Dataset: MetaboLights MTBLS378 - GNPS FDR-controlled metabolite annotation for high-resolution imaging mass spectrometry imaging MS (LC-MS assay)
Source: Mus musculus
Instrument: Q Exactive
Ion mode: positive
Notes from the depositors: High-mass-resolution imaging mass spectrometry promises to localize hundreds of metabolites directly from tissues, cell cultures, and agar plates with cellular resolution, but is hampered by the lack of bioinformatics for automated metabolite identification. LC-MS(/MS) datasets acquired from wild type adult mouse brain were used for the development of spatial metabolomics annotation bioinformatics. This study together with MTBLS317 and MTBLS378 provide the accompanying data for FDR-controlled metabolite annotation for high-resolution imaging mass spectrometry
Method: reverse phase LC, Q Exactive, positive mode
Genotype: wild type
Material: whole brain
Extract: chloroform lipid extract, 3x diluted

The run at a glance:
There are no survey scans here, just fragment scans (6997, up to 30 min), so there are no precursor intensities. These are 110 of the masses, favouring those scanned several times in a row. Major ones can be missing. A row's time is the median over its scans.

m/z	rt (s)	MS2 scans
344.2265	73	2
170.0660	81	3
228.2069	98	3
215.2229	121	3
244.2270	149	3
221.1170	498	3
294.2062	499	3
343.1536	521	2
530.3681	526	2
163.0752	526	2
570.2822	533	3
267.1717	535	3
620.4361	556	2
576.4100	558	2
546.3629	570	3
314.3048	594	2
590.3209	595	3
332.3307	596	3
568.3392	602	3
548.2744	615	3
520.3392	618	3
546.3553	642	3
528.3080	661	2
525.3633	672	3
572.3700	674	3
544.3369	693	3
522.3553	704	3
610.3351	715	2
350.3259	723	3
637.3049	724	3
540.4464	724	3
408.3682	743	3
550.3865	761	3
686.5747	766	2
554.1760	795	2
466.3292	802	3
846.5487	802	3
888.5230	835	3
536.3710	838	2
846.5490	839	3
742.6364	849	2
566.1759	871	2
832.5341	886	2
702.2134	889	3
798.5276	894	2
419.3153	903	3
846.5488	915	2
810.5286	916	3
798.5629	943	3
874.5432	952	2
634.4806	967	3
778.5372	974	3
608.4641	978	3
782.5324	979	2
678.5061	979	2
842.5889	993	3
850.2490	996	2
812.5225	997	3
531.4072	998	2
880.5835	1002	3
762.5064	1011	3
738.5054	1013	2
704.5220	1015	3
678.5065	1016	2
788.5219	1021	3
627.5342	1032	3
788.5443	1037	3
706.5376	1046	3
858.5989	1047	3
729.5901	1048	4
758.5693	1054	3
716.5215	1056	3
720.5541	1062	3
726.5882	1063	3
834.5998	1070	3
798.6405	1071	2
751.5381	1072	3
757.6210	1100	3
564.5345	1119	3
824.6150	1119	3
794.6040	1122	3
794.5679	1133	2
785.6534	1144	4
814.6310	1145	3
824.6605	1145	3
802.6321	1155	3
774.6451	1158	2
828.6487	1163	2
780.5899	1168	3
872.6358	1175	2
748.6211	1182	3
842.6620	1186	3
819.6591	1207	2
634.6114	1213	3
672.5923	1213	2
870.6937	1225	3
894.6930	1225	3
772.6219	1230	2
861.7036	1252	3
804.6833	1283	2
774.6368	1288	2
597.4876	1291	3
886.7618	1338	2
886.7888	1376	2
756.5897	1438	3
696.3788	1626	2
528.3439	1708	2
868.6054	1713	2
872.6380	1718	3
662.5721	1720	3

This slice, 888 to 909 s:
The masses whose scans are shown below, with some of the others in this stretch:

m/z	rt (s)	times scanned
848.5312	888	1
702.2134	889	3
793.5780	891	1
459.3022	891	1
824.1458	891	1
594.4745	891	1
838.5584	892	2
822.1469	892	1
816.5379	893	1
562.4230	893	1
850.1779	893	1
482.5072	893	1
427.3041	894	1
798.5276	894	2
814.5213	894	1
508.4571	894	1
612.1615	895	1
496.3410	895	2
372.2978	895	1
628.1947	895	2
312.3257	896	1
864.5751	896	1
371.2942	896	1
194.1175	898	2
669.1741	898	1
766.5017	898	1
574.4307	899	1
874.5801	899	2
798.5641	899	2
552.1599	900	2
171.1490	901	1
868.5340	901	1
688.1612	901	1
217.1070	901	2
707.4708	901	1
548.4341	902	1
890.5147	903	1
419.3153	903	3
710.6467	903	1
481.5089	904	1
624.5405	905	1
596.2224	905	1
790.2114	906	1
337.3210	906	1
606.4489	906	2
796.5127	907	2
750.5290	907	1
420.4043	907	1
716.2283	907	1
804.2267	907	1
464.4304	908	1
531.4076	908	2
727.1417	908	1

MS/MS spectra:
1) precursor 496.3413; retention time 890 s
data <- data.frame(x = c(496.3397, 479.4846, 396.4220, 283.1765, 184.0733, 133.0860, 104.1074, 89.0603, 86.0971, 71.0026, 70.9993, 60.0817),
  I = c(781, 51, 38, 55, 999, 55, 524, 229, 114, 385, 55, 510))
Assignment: [M+H]+ of LPC 16:0, C24H50NO7P (rule-based lipid annotation).

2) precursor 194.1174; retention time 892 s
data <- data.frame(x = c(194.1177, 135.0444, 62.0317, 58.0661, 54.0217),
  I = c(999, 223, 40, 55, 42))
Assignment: Ion C11H16NO2+, likely [M+H]+ of C11H15NO2; structure open. Estimated probability 0.90.
Chance of each structure for C11H15NO2 [M+H]+:
1,3-Benzodioxolylbutanamine, CCC(N)Cc1ccc2c(c1)OCO2: 11%
CNC(C)Cc1cccc(C(=O)O)c1 (in silico): 7%
none of these: 82%

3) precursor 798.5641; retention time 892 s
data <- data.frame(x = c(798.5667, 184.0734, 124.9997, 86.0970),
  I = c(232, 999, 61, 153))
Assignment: Lipid PC 36:4;O (C44H80NO9P, [M+H]+); chains and positions are not fixed. Estimated probability 0.97.

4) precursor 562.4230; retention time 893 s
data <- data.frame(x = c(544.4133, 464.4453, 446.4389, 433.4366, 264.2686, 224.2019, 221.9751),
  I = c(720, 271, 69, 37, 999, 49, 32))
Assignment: [M+H]+ of C30H60NO6P. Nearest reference: CerP 18:1;O2/12:0; the fit is partial.

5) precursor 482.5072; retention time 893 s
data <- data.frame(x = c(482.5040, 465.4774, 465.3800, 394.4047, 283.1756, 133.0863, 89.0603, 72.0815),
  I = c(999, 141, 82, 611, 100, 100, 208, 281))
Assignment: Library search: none. Formula: undetermined. Small ions: 133.0863 C6H13O3+, 89.0603 C4H9O2+, 72.0815 C4H10N+. Possible markers: 133.0863 (polyethylene glycol unit), 89.0603 (polyethylene glycol unit).

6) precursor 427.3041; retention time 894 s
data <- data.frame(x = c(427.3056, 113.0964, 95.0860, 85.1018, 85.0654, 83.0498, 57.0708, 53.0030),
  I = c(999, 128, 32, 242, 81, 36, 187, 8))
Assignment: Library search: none. Formula candidates: C24H43O6+, score 0.64. The first would be C24H42O6 as [M+H]+. Small ions: 113.0964 C7H13O+, 85.1018 C6H13+, 85.0654 C5H9O+, 83.0498 C5H7O+, 57.0708 C4H9+.

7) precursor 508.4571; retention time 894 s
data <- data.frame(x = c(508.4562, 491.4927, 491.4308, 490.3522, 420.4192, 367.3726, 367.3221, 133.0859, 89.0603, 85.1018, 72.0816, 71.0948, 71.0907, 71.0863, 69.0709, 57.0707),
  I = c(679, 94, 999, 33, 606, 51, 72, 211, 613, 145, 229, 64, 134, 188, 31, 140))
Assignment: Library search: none. Formula: undetermined. Small ions: 89.0603 C4H9O2+, 85.1018 C6H13+, 72.0816 C4H10N+, 71.0863 C5H11+, 57.0707 C4H9+. Possible markers: 89.0603 (polyethylene glycol unit).

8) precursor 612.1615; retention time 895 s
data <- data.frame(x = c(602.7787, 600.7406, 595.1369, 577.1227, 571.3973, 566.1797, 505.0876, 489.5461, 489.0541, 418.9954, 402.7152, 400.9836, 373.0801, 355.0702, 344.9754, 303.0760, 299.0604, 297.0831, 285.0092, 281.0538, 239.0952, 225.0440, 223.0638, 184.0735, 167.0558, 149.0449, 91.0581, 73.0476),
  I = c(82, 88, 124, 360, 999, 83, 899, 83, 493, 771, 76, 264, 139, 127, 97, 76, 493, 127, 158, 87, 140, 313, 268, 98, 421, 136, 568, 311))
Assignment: Likely siloxane background ion. This scan alone may not settle the call. Estimated probability 0.93.

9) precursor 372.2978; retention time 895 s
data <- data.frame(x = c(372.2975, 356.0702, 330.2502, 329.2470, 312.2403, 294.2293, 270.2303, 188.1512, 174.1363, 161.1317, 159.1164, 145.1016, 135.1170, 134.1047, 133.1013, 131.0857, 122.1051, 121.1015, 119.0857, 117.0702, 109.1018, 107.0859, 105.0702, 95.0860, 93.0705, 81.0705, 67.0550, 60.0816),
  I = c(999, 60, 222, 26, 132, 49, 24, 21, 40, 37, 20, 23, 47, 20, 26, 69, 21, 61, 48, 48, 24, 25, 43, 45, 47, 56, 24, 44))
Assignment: Ion formula C25H39O2+; adduct and structure open. The selected precursor is its M+1 isotope peak.

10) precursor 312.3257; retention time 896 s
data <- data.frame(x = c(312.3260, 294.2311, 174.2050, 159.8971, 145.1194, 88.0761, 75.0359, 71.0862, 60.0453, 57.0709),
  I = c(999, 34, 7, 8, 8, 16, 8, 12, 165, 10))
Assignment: Ion C20H42NO+, likely [M+H]+ of C20H41NO; structure open. Estimated probability 0.92.
Chance of each structure for C20H41NO [M+H]+:
N-octadecylacetamide, CCCCCCCCCCCCCCCCCCNC(C)=O: 19%
N-octadecan-2-ylacetamide, CCCCCCCCCCCCCCCCC(C)NC(C)=O: 4%
none of these: 77%

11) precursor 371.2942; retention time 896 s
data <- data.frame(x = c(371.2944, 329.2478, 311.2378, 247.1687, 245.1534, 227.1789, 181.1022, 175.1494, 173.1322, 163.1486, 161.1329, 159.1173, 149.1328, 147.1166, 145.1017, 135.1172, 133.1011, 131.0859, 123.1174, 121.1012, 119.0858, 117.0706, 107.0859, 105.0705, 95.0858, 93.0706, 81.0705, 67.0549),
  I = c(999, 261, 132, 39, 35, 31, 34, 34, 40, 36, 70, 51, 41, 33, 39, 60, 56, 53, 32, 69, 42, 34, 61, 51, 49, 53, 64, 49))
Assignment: Ion formula C25H39O2+; adduct and structure open. Estimated probability 0.99.

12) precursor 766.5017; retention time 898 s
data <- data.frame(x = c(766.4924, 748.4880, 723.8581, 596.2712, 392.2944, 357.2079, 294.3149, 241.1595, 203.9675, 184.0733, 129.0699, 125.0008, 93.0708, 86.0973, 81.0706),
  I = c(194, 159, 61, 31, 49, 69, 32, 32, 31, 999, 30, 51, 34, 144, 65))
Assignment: Peaks explained: 392.2944 C20H43NO4P+, 357.2079 C22H29O4+, 125.0008 C2H6O4P+, 86.0973 C5H12N+, 81.0706 C6H9+. Tentatively the lipid PC 34:6;O (C42H72NO9P, [M+H]+). Estimated probability 0.62.

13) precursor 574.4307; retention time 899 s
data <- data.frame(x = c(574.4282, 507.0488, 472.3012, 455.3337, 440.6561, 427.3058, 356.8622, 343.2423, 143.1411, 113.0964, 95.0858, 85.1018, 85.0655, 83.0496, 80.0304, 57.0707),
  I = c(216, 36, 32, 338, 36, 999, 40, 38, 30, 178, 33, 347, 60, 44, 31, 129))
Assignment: Fragments: 427.3058 C24H43O6+, 85.1018 C6H13+. Ion C31H60NO8+, likely [M+NH4]+ of C31H56O8; structure open. Estimated probability 0.96.
Chance of each structure for C31H56O8 [M+NH4]+:
CCCCCCC(=O)OCC(COC(=O)CCCC)(COC(=O)CCCCCC)COC(=O)CCCCCC (in silico): 21%
none of these: 79%

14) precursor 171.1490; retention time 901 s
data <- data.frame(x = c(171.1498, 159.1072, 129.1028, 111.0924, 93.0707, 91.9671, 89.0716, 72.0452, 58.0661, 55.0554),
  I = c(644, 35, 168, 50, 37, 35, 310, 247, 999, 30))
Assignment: Ion formula C9H19N2O+; adduct and structure open. Estimated probability 1.00.

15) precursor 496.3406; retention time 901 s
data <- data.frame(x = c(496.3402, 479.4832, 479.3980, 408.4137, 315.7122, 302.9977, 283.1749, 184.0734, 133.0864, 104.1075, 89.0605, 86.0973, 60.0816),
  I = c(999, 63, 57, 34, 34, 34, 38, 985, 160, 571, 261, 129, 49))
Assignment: Lipid: LPC 16:0 (C24H50NO7P, [M+H]+).

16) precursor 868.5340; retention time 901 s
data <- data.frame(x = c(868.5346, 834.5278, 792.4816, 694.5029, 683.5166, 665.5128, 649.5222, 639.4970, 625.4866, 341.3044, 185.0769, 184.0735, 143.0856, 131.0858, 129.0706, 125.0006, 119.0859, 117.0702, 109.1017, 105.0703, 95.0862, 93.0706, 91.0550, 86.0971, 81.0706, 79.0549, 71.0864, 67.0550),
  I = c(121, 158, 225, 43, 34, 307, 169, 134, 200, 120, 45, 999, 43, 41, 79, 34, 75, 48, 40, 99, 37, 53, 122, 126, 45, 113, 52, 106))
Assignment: Assigned product ions: 792.4816 C43H71NO10P+, 665.5128 C36H74O8P+, 649.5222 C43H69O4+, 625.4866 C40H65O5+. Ion C46H79NO12P+, likely [M+H]+ of C46H78NO12P; structure open. Estimated probability 0.79. Class: Glycerophospholipids.
Chance of each structure for C46H78NO12P [M+H]+:
CCCCCC(O)C=CC1C(=O)CC(O)C1CC=CCCCC(=O)OC(COC(=O)CCCCCCCCc1oc(CCC)c(C)c1C)COP(=O)([O-])OCC[N+](C)(C)C: 9%
CCCCCC(O)C=CC1C(=O)CC(O)C1CC=CCCCC(=O)OCC(COP(=O)([O-])OCC[N+](C)(C)C)OC(=O)CCCCCCCCc1oc(CCC)c(C)c1C: 8%
CCCCCC(O)C=CC1C(O)CC(=O)C1CC=CCCCC(=O)OCC(COP(=O)([O-])OCC[N+](C)(C)C)OC(=O)CCCCCCCCc1oc(CCC)c(C)c1C: 3%
none of these: 80%

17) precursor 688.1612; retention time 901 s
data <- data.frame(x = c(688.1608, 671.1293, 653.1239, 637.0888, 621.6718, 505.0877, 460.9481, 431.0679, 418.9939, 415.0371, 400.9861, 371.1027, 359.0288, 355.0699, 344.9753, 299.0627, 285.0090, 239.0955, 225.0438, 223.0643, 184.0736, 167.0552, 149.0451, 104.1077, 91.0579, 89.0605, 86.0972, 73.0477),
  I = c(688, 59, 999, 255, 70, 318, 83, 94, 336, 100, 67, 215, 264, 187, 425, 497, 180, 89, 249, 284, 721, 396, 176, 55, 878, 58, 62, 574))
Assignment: Likely siloxane background ion. This scan alone may not settle the call. Estimated probability 0.93.

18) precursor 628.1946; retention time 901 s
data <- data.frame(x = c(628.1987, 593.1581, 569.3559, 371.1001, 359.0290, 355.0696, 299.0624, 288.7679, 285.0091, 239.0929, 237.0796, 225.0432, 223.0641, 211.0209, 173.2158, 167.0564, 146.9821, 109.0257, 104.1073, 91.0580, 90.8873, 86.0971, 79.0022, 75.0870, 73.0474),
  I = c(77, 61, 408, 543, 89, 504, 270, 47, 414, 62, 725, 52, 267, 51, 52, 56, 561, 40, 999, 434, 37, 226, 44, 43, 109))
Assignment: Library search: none. Formula: undetermined. Small ions: 104.1073 C5H14NO+, 86.0971 C5H12N+. Possible markers: 104.1073 (choline), 86.0971 (leucine or isoleucine immonium).

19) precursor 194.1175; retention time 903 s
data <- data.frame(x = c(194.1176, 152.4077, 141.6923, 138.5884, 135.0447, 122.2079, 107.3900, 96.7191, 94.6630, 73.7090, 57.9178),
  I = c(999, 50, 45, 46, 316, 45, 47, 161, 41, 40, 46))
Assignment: Ion formula C11H16NO2+; adduct and structure open. This scan alone may not settle the call.

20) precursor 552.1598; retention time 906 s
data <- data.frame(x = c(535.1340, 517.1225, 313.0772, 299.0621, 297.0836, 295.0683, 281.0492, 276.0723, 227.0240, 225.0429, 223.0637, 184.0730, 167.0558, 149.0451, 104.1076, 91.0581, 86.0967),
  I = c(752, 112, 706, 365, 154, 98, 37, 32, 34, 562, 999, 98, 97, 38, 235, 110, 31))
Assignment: Likely siloxane background ion. Estimated probability 0.95.

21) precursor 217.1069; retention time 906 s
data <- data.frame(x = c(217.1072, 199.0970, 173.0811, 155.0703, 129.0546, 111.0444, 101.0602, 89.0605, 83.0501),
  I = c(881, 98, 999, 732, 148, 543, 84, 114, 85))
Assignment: [M+H]+ of C10H16O5; best candidate, uncertain: Lactone G (AA-DEG), O=C1CCCCC(=O)OCCOCCO1. Estimated probability 0.62.
Chance of each structure for C10H16O5 [M+H]+:
Lactone G (AA-DEG), O=C1CCCCC(=O)OCCOCCO1: 62%
none of these: 38%

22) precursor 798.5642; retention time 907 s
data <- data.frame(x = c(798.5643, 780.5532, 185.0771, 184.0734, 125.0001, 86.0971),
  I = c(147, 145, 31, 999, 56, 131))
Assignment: Lipid PC 36:4;O (C44H80NO9P, [M+H]+); chains and positions are not fixed. Estimated probability 0.96.

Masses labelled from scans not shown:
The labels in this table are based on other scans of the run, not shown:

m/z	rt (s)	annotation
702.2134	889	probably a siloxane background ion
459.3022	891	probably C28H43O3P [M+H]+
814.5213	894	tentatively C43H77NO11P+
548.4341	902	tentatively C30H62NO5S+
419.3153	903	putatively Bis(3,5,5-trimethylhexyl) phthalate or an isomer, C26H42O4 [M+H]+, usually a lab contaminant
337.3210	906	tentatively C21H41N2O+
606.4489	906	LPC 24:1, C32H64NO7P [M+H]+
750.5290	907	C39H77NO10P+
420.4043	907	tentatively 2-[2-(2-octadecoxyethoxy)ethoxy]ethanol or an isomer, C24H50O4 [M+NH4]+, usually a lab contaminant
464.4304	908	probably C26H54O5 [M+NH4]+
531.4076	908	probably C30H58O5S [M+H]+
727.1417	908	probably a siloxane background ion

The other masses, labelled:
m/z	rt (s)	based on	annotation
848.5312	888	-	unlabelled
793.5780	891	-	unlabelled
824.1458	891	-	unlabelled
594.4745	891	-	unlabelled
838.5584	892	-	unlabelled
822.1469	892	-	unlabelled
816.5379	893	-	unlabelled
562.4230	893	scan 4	tentatively CerP 18:1;O2/12:0 or an isomer, C30H60NO6P [M+H]+, often an added standard
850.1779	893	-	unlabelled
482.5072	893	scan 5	unlabelled
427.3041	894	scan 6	unlabelled
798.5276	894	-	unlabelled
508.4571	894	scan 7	unlabelled
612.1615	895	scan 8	probably a siloxane background ion
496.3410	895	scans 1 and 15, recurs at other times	LPC 16:0, C24H50NO7P [M+H]+ (perhaps background, or a peak's tail)
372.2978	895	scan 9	perhaps an isotope peak of C25H39O2+
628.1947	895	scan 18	unlabelled
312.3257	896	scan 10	probably C20H41NO [M+H]+
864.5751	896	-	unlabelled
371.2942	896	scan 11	C25H39O2+
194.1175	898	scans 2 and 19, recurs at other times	probably C11H15NO2 [M+H]+ (perhaps background, or a peak's tail)
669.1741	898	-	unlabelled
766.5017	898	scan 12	tentatively PC 34:6;O, C42H72NO9P [M+H]+
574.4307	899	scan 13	probably C31H56O8 [M+NH4]+
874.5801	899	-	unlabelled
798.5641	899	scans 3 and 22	PC 36:4;O, C44H80NO9P [M+H]+
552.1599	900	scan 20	probably a siloxane background ion
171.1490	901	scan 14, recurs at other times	C9H19N2O+ (perhaps background, or a peak's tail)
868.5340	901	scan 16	probably C46H78NO12P [M+H]+
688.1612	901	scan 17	probably a siloxane background ion
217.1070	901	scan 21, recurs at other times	tentatively Lactone G (AA-DEG), C10H16O5 [M+H]+, usually a lab contaminant (perhaps background, or a peak's tail)
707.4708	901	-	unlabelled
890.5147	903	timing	probably [M+Na]+ of the molecule that gives 868.5340 (C46H78NO12P)
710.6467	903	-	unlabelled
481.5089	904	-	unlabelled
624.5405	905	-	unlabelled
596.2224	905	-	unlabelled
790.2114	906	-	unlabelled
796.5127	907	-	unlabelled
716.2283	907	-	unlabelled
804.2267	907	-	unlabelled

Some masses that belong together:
- At 901 s, 2 masses probably come from one molecule, C46H78NO12P: 868.5340 [M+H]+ and 890.5147 [M+Na]+.